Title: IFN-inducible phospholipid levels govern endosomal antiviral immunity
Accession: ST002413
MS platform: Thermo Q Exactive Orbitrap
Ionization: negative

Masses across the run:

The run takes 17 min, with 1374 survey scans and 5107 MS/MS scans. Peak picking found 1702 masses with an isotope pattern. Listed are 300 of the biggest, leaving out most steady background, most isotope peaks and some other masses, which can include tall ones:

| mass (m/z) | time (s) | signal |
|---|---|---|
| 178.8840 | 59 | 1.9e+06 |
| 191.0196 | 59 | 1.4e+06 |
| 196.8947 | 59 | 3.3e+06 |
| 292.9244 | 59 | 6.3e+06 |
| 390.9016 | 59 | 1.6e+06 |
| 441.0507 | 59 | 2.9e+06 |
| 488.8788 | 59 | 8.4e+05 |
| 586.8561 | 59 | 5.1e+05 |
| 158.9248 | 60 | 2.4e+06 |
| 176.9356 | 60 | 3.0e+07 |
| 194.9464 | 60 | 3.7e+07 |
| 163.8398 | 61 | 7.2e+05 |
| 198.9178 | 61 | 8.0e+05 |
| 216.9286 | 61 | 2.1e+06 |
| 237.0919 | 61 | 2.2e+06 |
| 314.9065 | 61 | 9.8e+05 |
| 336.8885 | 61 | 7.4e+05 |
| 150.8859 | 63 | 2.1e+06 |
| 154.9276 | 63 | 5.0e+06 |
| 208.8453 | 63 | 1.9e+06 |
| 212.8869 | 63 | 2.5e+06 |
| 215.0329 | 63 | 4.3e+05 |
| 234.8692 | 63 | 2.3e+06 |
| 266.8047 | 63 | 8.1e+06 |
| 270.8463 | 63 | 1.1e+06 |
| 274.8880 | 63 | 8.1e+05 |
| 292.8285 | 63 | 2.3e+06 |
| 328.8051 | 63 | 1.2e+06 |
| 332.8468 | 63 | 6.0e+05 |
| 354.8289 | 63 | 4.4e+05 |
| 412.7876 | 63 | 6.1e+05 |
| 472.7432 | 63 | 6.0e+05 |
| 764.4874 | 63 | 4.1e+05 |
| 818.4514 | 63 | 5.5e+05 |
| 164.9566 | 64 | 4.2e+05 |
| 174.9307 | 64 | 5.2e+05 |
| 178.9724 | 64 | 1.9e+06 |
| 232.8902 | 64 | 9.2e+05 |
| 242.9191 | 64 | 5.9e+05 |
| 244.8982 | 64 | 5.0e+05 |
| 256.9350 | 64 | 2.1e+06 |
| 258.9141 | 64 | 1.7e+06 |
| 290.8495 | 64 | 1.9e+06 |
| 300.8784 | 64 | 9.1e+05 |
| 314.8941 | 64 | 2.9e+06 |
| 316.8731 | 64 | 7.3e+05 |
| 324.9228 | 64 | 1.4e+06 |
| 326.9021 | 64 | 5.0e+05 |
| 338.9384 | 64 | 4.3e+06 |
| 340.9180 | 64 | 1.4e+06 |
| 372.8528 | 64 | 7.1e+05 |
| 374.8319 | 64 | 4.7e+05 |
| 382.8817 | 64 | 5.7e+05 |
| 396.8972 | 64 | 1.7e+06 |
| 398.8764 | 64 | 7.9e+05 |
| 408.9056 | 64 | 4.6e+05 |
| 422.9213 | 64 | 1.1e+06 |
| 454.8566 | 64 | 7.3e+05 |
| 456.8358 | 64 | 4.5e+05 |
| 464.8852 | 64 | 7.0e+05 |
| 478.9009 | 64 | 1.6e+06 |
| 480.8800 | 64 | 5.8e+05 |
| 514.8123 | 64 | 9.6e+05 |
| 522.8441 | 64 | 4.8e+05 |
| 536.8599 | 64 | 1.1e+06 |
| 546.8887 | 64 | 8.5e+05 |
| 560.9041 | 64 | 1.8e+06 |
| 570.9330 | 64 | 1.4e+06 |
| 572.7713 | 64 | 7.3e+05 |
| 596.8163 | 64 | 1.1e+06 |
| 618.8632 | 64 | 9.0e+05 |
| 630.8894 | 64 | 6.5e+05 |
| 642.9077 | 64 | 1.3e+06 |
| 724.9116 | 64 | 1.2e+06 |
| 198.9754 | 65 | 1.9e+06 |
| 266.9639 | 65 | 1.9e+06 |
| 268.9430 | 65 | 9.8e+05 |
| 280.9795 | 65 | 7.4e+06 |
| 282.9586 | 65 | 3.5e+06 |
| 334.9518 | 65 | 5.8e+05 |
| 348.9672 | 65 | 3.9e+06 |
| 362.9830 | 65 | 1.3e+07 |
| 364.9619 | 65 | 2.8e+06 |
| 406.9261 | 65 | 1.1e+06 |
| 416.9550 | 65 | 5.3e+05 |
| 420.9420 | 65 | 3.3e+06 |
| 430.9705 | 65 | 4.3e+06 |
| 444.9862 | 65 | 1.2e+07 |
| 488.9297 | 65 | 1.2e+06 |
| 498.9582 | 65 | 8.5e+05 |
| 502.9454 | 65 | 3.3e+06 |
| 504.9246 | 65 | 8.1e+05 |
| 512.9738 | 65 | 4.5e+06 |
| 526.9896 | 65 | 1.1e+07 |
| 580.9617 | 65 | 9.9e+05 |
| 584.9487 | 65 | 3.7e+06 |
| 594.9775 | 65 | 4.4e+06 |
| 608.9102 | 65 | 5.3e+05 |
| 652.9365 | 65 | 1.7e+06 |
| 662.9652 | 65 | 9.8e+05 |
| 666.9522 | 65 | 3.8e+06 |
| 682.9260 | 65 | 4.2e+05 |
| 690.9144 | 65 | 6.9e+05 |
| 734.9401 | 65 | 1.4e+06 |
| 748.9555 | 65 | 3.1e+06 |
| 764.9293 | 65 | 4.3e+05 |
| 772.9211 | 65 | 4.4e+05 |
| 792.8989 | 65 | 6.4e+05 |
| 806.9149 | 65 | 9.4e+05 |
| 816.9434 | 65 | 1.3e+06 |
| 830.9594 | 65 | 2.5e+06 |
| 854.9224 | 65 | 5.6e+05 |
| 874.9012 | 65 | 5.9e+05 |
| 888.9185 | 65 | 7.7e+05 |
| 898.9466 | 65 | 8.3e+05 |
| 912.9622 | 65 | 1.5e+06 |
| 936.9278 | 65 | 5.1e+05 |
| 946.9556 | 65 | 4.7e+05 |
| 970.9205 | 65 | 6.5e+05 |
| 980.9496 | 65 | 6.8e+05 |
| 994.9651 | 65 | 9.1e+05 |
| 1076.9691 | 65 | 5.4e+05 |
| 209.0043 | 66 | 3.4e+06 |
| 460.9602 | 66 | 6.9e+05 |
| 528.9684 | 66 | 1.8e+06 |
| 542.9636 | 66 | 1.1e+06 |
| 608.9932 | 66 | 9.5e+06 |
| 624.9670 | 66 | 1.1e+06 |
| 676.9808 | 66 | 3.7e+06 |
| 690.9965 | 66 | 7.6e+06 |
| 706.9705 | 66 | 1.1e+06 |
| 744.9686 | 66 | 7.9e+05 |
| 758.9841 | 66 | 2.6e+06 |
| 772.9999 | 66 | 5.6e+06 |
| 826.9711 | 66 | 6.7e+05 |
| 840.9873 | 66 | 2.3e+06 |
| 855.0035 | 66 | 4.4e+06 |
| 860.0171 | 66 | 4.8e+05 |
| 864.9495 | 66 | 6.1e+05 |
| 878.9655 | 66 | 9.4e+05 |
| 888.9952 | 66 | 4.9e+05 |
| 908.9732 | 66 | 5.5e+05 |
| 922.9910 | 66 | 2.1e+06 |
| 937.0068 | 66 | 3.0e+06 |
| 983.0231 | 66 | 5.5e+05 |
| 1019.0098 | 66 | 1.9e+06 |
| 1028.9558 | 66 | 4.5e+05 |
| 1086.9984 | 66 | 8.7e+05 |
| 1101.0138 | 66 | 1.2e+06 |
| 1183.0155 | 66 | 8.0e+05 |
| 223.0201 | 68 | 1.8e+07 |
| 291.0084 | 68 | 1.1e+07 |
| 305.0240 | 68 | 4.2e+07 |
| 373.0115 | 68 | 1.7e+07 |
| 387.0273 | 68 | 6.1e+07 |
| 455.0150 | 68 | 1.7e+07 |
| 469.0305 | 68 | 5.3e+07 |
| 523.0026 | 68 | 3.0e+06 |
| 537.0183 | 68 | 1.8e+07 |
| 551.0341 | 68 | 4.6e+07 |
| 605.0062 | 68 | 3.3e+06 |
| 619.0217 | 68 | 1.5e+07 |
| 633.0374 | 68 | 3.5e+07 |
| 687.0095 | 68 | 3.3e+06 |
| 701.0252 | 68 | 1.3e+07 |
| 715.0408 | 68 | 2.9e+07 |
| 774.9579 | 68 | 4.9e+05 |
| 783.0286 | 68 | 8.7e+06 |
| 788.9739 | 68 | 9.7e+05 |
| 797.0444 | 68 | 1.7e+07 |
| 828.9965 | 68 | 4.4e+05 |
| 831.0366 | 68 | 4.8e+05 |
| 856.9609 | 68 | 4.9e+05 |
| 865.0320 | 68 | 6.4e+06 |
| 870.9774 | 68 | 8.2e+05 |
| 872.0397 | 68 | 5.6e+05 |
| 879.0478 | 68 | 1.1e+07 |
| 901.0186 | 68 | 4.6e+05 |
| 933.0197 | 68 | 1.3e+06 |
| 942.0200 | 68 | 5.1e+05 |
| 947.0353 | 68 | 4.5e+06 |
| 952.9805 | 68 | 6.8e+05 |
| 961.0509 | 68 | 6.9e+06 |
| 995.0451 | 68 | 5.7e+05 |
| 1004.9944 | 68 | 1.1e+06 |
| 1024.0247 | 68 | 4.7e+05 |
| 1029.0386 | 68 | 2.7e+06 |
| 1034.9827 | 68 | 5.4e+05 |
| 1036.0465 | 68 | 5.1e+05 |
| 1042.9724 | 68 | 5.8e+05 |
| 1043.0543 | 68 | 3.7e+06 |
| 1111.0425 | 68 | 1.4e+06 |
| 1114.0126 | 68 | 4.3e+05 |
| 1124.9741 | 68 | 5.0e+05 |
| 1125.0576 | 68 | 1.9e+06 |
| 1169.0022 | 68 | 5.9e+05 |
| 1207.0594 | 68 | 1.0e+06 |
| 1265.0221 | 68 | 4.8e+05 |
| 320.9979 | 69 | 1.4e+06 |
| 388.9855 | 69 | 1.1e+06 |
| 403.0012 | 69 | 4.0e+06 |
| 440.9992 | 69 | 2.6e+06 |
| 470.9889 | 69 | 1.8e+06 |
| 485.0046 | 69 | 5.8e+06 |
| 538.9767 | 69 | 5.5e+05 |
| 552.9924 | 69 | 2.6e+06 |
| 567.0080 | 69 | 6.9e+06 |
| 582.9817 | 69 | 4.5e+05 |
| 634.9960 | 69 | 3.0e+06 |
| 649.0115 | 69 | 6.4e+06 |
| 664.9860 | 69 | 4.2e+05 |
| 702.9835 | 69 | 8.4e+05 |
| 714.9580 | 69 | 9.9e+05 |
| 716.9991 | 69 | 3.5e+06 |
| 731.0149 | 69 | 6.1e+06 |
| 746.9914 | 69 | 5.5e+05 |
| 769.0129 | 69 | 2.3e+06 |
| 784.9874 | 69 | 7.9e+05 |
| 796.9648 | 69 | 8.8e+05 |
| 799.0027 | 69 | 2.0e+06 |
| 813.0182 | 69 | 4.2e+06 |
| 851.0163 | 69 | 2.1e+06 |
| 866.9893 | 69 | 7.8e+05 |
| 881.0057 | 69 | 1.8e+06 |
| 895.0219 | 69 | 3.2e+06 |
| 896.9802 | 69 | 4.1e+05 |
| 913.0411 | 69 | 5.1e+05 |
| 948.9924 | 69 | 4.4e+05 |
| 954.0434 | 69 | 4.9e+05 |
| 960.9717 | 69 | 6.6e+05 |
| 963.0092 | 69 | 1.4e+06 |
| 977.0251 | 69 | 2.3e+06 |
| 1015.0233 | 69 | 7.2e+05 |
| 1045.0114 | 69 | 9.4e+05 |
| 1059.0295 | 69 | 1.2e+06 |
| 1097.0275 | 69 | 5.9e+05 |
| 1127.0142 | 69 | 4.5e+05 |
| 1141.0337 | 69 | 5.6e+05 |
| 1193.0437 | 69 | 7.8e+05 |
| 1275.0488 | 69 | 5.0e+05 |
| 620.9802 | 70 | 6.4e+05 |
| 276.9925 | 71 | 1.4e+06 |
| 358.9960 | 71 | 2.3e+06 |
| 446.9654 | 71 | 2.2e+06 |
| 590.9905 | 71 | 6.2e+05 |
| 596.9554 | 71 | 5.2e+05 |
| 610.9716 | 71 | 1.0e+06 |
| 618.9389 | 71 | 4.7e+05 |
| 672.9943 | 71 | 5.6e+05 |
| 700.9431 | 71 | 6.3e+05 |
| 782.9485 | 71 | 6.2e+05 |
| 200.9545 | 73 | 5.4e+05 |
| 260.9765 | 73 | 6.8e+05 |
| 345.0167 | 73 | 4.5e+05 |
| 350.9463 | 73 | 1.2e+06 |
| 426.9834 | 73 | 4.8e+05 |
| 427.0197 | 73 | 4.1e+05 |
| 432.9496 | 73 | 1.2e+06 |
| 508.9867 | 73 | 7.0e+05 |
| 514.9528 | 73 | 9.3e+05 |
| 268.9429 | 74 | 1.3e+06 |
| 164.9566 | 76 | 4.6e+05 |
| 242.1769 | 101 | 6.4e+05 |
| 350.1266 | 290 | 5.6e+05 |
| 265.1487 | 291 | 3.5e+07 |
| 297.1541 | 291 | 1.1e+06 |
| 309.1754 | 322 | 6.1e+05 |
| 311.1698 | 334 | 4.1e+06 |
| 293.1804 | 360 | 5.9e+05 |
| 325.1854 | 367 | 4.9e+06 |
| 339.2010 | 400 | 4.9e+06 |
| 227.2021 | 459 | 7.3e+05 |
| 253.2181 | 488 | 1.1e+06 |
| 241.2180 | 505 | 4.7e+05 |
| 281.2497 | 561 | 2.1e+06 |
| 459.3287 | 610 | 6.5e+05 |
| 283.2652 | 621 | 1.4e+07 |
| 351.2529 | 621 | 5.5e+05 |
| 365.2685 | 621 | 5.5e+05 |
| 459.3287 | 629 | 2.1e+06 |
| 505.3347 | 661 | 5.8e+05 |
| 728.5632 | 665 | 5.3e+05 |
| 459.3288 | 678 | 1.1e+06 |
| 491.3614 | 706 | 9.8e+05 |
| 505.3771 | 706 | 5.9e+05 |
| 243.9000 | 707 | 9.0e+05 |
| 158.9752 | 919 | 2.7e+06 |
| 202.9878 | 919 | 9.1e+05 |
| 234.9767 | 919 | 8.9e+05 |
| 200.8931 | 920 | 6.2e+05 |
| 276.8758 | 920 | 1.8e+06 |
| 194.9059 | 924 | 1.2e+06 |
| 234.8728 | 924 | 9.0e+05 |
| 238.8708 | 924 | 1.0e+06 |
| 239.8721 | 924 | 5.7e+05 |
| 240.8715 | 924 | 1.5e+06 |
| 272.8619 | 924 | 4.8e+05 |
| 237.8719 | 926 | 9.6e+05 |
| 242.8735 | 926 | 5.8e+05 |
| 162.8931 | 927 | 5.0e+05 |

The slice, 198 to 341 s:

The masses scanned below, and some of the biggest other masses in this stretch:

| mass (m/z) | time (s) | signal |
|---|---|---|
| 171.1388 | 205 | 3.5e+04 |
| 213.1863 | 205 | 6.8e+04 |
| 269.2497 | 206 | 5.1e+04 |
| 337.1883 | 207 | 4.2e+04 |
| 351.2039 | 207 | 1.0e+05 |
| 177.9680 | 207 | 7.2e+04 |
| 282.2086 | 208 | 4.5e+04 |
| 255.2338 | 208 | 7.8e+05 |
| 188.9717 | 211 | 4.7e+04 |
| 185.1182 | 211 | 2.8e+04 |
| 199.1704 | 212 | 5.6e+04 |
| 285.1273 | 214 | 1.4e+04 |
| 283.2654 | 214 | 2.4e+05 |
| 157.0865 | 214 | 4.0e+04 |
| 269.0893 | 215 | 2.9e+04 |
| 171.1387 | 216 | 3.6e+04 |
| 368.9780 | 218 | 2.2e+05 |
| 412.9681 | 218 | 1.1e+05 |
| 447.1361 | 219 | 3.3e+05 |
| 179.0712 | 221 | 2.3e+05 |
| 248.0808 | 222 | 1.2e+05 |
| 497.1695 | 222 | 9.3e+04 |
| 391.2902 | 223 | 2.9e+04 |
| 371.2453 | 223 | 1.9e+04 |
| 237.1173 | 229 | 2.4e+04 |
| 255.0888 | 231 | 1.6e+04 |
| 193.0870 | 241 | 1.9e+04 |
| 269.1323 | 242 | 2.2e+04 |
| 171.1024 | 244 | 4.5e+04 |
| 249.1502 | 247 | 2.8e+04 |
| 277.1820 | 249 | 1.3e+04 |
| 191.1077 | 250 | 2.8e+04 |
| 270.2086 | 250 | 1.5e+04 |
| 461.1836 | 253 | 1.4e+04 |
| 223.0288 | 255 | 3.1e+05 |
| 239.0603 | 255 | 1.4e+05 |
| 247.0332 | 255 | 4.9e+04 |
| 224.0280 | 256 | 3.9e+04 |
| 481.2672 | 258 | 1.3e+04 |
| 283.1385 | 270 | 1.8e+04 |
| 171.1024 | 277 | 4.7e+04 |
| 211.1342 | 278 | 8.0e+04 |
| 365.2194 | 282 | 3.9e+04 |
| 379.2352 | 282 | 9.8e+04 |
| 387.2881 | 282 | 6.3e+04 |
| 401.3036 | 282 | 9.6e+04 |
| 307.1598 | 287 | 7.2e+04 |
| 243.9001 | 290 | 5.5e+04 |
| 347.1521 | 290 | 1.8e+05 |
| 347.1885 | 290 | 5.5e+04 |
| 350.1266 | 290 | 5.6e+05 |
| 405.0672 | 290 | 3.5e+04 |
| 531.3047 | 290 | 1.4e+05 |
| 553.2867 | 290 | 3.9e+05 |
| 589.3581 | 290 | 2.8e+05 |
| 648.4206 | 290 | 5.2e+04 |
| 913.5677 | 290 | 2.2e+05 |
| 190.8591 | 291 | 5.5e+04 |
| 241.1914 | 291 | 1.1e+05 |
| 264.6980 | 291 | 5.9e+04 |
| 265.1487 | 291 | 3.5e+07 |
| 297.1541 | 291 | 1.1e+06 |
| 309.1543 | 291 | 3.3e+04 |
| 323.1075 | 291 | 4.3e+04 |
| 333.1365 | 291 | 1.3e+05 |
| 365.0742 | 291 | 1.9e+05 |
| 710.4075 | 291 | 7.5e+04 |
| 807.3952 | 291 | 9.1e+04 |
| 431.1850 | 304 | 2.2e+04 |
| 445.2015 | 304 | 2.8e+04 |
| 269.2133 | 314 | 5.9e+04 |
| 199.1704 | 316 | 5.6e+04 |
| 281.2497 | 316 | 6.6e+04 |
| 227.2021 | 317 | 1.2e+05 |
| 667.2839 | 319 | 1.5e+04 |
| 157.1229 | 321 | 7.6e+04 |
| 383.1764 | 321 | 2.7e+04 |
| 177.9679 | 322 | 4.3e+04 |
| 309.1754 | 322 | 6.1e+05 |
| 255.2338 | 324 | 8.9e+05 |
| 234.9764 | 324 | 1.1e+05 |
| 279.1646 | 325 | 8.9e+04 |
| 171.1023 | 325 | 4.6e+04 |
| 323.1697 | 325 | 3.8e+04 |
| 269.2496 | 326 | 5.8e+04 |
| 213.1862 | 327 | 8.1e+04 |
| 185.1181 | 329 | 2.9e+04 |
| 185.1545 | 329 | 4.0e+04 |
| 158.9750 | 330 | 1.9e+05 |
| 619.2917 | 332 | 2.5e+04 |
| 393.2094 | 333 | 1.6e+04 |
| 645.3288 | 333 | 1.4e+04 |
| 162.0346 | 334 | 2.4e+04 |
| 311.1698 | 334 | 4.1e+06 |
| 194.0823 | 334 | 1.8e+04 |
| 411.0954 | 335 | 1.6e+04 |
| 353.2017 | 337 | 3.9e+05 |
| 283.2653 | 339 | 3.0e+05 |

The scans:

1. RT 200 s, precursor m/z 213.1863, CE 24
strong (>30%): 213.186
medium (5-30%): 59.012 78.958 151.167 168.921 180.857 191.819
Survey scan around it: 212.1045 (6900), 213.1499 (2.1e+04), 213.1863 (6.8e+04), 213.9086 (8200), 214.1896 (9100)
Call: Best ion formula, uncertain: C13H25O2-.

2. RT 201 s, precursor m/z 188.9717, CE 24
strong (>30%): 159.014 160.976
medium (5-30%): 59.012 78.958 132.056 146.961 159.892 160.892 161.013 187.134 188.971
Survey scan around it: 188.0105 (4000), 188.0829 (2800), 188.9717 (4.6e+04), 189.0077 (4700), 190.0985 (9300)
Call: Losses from the precursor: CO to 160.976, C2H2O to 146.961.

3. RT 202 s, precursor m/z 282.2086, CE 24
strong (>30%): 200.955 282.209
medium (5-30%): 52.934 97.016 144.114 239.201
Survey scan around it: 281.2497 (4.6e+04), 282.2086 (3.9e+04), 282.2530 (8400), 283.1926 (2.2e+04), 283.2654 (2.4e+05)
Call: Composition C16H28NO3-; not identified further. This scan alone may not settle the call.

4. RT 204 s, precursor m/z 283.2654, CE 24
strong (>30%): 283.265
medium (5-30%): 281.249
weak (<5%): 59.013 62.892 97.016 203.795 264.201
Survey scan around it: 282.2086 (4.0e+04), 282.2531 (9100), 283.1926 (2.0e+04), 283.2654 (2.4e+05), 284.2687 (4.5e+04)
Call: Likely formula C18H36O2 ([M-H]-, ion C18H35O2-).

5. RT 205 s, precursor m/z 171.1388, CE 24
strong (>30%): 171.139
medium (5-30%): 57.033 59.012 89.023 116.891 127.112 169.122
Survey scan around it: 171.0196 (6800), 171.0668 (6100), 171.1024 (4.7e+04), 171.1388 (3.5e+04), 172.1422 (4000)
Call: Composition C10H19O2-; not identified further. This scan alone may not settle the call. The spectrum may be mixed.

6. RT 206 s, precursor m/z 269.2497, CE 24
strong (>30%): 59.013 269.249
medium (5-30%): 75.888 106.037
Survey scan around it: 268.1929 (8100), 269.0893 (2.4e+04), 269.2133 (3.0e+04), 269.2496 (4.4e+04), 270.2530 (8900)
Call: Composition C17H33O2-; not identified further. This scan alone may not settle the call. Confidence 0.96. The spectrum may be mixed.

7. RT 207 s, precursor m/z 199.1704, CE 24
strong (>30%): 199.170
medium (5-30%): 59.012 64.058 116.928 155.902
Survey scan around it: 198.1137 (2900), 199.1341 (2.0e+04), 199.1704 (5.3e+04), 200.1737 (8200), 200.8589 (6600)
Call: Best ion formula, uncertain: C12H23O2-.

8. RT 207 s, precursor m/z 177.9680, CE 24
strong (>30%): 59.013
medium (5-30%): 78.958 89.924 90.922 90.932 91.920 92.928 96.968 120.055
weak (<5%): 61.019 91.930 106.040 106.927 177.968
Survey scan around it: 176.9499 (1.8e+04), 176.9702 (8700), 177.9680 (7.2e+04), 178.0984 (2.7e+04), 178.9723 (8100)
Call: Likely inorganic or metal-containing ion. Confidence 0.80.

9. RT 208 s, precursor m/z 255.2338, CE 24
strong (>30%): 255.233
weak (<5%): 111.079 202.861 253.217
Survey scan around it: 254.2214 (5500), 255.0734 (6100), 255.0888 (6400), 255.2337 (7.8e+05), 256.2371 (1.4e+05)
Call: Best ion formula, uncertain: C16H31O2-.

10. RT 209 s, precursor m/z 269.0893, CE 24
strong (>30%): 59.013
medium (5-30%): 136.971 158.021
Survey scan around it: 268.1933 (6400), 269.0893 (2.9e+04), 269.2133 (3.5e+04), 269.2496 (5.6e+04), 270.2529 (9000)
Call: Best ion formula, uncertain: C10H13N4O5-. Confidence 0.64. The spectrum may be mixed.

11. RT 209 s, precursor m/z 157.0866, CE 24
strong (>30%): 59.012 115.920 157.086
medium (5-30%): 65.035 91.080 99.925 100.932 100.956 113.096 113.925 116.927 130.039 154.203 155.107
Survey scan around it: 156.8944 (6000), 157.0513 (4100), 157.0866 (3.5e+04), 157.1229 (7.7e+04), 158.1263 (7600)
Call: No confident match or formula. The spectrum may be mixed.

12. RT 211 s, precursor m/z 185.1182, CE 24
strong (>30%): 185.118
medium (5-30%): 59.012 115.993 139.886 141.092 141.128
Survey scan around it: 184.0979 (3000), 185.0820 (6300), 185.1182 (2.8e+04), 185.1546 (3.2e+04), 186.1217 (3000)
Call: Losses from the precursor: CO2 to 141.128. Assigned ions: 141.128 C9H17O-, 141.092 C8H13O2-. Likely formula C10H18O3 ([M-H]-, ion C10H17O3-). Confidence 0.81. The spectrum may be mixed.
Candidates for C10H18O3 [M-H]-, with the chance of each:
- 0.17 2-Oxodecanoic acid, CCCCCCCCC(=O)C(=O)O
- 0.09 3-oxodecanoic acid, CCCCCCCC(=O)CC(=O)O
- 0.74 none of these

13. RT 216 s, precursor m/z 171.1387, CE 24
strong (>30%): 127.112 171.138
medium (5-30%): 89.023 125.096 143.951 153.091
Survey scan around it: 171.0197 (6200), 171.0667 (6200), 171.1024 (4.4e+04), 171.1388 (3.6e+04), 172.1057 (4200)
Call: Fragments: 127.112 C8H15O-, 125.096 C8H13O-. Likely formula C10H20O2 ([M-H]-, ion C10H19O2-). Confidence 1.00.
Candidates for C10H20O2 [M-H]-, with the chance of each:
- 0.28 Capric acid, CCCCCCCCCC(=O)O
- 0.03 2-ethyl-2,5-dimethylhexanoic acid, CCC(C)(CCC(C)C)C(=O)O
- 0.69 none of these

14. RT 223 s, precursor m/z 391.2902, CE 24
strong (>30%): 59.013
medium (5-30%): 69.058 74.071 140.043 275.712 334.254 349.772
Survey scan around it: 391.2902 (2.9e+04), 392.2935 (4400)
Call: No confident match or formula.

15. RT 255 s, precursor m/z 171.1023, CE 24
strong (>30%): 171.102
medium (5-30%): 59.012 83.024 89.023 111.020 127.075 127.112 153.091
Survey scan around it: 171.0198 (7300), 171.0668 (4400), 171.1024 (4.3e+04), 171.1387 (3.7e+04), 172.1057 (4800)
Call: Assigned product ions: 153.091 C9H13O2-, 127.112 C8H15O-, 89.023 C3H5O3-. Composition C9H15O3-; not identified further. Confidence 0.91.

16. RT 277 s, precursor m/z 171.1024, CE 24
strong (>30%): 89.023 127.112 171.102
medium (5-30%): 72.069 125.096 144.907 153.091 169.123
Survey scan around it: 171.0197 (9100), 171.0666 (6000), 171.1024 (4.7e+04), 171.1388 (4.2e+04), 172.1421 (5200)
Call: Peaks explained: 153.091 C9H13O2-, 127.112 C8H15O-. Composition C9H15O3-; not identified further. Confidence 0.91.

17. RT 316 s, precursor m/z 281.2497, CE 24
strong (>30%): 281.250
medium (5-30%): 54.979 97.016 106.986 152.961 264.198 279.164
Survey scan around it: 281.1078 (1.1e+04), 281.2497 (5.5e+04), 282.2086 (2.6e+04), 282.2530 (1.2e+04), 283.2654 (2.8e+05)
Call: Best ion formula, uncertain: C18H33O2-. This scan alone may not settle the call.

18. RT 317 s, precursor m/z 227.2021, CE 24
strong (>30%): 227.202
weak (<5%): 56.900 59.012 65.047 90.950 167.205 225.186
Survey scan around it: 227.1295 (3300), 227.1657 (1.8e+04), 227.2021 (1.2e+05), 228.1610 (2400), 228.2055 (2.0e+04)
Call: Best ion formula, uncertain: C14H27O2-.

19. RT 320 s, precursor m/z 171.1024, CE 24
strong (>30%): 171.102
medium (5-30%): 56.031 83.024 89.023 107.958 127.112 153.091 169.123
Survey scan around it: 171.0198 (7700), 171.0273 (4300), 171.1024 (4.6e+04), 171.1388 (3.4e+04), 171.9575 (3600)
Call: Losses from the precursor: H2O to 153.091, CO2 to 127.112. Best ion formula, uncertain: C9H15O3-. This scan alone may not settle the call. The spectrum may be mixed.

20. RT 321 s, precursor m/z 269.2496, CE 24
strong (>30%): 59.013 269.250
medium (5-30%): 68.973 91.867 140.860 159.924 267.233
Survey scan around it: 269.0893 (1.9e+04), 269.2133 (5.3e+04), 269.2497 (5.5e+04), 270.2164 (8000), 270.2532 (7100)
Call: Best ion formula, uncertain: C17H33O2-. The spectrum may be mixed.

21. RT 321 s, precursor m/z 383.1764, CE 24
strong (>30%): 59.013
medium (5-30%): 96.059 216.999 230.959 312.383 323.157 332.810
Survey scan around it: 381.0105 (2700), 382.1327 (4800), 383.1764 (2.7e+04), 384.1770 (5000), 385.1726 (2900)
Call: Losses from the precursor: C2H4O2 to 323.157. Formula candidates: C25H23N2O2- 0.12.

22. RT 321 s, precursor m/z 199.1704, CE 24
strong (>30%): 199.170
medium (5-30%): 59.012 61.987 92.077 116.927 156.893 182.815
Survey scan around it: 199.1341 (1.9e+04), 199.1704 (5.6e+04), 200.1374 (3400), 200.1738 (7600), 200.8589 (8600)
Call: Composition C12H23O2-; not identified further. This scan alone may not settle the call.

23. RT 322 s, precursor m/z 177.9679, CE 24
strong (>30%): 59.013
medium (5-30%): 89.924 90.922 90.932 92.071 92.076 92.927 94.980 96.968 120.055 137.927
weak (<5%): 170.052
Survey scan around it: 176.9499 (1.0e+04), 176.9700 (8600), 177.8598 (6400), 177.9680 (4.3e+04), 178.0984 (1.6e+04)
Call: Likely inorganic or metal-containing ion. Confidence 0.80.

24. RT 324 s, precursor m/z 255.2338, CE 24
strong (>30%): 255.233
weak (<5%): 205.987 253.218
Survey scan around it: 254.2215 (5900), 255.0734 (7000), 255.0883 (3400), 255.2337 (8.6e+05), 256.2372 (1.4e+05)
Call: Composition C16H31O2-; not identified further. This scan alone may not settle the call.

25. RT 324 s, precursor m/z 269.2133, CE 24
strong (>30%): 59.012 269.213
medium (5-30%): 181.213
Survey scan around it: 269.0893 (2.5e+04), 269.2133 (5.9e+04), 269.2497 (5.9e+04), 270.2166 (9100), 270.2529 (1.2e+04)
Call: Best ion formula, uncertain: C16H29O3-. This scan alone may not settle the call. Confidence 0.71. The spectrum may be mixed.

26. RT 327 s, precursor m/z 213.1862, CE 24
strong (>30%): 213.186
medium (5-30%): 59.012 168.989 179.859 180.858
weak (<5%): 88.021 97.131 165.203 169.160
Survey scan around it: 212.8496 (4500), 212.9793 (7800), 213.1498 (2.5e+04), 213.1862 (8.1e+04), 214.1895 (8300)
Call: Best ion formula, uncertain: C13H25O2-. This scan alone may not settle the call.

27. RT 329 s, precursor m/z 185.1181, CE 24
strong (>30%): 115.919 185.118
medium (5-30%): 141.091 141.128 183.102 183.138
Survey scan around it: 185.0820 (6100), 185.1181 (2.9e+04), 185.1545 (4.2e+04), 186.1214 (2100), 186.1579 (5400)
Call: Losses from the precursor: CO2 to 141.128. Fragments: 141.128 C9H17O-, 141.091 C8H13O2-. Best ion formula, uncertain: C10H17O3-. The spectrum may be mixed.

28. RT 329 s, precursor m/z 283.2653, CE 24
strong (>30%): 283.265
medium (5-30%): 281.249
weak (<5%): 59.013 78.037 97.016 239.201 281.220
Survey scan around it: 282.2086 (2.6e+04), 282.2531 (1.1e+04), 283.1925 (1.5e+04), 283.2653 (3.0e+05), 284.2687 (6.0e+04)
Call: Peaks explained: 239.201 C15H27O2-, 59.013 C2H3O2-. Likely formula C18H36O2 ([M-H]-, ion C18H35O2-).

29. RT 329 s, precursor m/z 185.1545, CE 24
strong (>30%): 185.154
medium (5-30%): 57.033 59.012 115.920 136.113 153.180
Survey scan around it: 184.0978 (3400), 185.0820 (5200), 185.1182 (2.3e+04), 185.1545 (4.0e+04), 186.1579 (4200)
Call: Best ion formula, uncertain: C11H21O2-.

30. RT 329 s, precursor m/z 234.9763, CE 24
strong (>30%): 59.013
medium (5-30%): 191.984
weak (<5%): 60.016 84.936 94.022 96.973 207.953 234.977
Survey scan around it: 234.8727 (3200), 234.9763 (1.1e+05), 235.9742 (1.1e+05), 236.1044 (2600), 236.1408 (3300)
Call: Formula candidates: C6H4ClN2O6- 0.45.

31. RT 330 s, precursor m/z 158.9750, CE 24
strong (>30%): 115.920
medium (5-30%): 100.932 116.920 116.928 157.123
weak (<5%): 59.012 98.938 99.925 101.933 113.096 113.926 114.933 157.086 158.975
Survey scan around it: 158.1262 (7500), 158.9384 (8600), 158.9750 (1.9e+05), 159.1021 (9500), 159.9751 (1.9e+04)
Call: Likely inorganic or metal-containing ion. Confidence 0.80.

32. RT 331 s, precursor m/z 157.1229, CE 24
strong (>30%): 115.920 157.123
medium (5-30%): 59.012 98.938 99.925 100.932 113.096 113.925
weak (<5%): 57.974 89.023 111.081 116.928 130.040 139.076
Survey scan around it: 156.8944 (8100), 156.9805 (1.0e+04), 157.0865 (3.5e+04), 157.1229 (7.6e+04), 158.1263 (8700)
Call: Best ion formula, uncertain: C9H17O2-.

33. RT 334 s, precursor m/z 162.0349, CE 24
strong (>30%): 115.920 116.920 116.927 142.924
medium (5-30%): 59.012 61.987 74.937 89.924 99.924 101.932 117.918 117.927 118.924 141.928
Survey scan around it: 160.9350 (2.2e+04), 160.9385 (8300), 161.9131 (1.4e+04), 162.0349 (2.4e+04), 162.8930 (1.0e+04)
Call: Likely inorganic or metal-containing ion. Confidence 0.80. The spectrum may be mixed.

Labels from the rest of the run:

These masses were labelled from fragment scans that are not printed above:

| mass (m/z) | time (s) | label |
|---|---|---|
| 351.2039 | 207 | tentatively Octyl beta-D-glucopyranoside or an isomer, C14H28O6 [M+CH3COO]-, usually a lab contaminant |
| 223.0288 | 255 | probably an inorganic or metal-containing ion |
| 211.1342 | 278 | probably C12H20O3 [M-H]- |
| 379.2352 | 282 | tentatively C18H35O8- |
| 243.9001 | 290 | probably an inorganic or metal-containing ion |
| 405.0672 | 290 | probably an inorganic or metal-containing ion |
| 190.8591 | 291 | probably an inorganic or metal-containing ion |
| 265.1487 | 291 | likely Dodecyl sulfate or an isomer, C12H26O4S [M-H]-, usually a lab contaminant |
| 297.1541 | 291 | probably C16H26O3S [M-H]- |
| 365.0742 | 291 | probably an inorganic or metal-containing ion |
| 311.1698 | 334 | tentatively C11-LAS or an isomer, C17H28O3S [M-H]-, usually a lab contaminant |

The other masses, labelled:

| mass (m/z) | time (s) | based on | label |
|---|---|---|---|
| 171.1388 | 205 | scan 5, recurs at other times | probably C10H19O2- (the spectrum may be mixed) (perhaps background, or a peak's tail) |
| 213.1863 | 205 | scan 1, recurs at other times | tentatively C13H25O2- (perhaps background, or a peak's tail) |
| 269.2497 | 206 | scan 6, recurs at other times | probably C17H33O2- (the spectrum may be mixed) (perhaps background, or a peak's tail) |
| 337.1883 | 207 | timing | probably [M+HCOO]- of the molecule that gives 351.2039 (tentatively Octyl beta-D-glucopyranoside or an isomer), usually a lab contaminant |
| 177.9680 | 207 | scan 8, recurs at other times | probably an inorganic or metal-containing ion (perhaps background, or a peak's tail) |
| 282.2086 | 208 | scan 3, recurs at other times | probably C16H28NO3- (perhaps background, or a peak's tail) |
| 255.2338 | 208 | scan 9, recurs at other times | tentatively C16H31O2- (perhaps background, or a peak's tail) |
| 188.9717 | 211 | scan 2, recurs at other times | unlabelled (perhaps background, or a peak's tail) |
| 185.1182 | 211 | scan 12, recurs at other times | probably C10H18O3 [M-H]- (the spectrum may be mixed) (perhaps background, or a peak's tail) |
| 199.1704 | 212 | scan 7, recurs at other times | tentatively C12H23O2- (perhaps background, or a peak's tail) |
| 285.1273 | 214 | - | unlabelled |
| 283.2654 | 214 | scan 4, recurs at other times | probably C18H36O2 [M-H]- (perhaps background, or a peak's tail) |
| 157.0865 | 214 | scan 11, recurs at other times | unlabelled (perhaps background, or a peak's tail) |
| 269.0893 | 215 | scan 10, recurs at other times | tentatively C10H13N4O5- (the spectrum may be mixed) (perhaps background, or a peak's tail) |
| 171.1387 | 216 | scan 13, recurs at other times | probably C10H20O2 [M-H]- (perhaps background, or a peak's tail) |
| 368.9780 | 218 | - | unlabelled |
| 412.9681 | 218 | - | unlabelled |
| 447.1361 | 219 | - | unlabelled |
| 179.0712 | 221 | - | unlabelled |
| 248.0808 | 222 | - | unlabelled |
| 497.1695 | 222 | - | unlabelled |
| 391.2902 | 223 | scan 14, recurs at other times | unlabelled (perhaps background, or a peak's tail) |
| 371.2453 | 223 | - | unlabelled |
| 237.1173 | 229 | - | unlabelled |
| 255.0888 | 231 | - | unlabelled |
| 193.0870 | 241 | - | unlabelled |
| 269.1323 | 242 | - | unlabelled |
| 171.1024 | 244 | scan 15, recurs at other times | C9H15O3- (perhaps background, or a peak's tail) |
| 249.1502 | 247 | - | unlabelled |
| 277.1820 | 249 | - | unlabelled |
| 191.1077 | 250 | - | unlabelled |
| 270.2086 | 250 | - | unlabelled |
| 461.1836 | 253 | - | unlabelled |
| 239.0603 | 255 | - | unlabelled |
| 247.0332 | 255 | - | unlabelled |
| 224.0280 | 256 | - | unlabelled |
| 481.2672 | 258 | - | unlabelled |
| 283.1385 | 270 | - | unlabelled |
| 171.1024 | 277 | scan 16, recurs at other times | C9H15O3- (perhaps background, or a peak's tail) |
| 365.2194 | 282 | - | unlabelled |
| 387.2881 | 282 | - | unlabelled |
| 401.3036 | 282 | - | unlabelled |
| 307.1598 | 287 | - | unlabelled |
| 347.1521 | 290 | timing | probably [M-H+CH3COONa]- of the molecule that gives 265.1487 (likely Dodecyl sulfate or an isomer), usually a lab contaminant |
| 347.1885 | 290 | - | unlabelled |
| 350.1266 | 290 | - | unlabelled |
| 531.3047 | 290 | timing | probably [2M-H]- of the molecule that gives 265.1487 (likely Dodecyl sulfate or an isomer), usually a lab contaminant |
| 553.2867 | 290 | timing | probably [2M+Na-2H]- of the molecule that gives 265.1487 (likely Dodecyl sulfate or an isomer), usually a lab contaminant |
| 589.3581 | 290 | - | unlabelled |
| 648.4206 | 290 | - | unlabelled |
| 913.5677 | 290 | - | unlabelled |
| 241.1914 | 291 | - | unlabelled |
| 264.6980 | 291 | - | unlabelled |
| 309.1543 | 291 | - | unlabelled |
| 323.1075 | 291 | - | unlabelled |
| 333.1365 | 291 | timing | probably [M-H+HCOONa]- of the molecule that gives 265.1487 (likely Dodecyl sulfate or an isomer), usually a lab contaminant |
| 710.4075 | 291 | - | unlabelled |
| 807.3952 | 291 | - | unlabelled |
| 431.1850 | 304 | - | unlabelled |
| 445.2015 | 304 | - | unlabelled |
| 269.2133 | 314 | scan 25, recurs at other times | tentatively C16H29O3- (the spectrum may be mixed) (perhaps background, or a peak's tail) |
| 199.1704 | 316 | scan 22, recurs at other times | probably C12H23O2- (perhaps background, or a peak's tail) |
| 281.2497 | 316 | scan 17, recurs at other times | tentatively C18H33O2- (perhaps background, or a peak's tail) |
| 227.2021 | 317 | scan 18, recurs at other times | tentatively C14H27O2- (perhaps background, or a peak's tail) |
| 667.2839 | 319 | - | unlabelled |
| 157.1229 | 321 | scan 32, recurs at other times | tentatively C9H17O2- (perhaps background, or a peak's tail) |
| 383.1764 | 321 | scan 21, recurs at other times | unlabelled (perhaps background, or a peak's tail) |
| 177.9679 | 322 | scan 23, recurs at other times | probably an inorganic or metal-containing ion (perhaps background, or a peak's tail) |
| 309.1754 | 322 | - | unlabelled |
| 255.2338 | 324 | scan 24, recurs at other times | probably C16H31O2- (perhaps background, or a peak's tail) |
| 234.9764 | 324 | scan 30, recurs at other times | unlabelled (perhaps background, or a peak's tail) |
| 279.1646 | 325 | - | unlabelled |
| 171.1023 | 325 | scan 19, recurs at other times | tentatively C9H15O3- (the spectrum may be mixed) (perhaps background, or a peak's tail) |
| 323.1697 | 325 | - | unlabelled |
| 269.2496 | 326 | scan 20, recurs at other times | tentatively C17H33O2- (the spectrum may be mixed) (perhaps background, or a peak's tail) |
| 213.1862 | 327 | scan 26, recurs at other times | tentatively C13H25O2- (perhaps background, or a peak's tail) |
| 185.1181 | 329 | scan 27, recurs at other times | tentatively C10H17O3- (the spectrum may be mixed) (perhaps background, or a peak's tail) |
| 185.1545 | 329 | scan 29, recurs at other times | tentatively C11H21O2- (perhaps background, or a peak's tail) |
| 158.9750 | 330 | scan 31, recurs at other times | probably an inorganic or metal-containing ion (perhaps background, or a peak's tail) |
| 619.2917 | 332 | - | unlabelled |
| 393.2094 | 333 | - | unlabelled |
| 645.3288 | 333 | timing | probably [2M+Na-2H]- of the molecule that gives 311.1698 (tentatively C11-LAS or an isomer), usually a lab contaminant |
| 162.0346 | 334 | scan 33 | probably an inorganic or metal-containing ion |
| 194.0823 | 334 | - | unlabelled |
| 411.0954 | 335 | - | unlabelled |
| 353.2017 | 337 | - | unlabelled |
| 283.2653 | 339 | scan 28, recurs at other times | probably C18H36O2 [M-H]- (perhaps background, or a peak's tail) |

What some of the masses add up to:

- At 207 s, 2 masses probably come from one molecule, tentatively Octyl beta-D-glucopyranoside or an isomer (C14H28O6), usually a lab contaminant: 351.2039 [M+CH3COO]- and 337.1883 [M+HCOO]-.
- At 291 s, 5 masses probably come from one molecule, likely Dodecyl sulfate or an isomer (C12H26O4S), usually a lab contaminant: 265.1487 [M-H]-, 333.1365 [M-H+HCOONa]-, 347.1521 [M-H+CH3COONa]-, 531.3047 [2M-H]- and 553.2867 [2M+Na-2H]-.
- At 334 s, 2 masses probably come from one molecule, tentatively C11-LAS or an isomer (C17H28O3S), usually a lab contaminant: 311.1698 [M-H]- and 645.3288 [2M+Na-2H]-.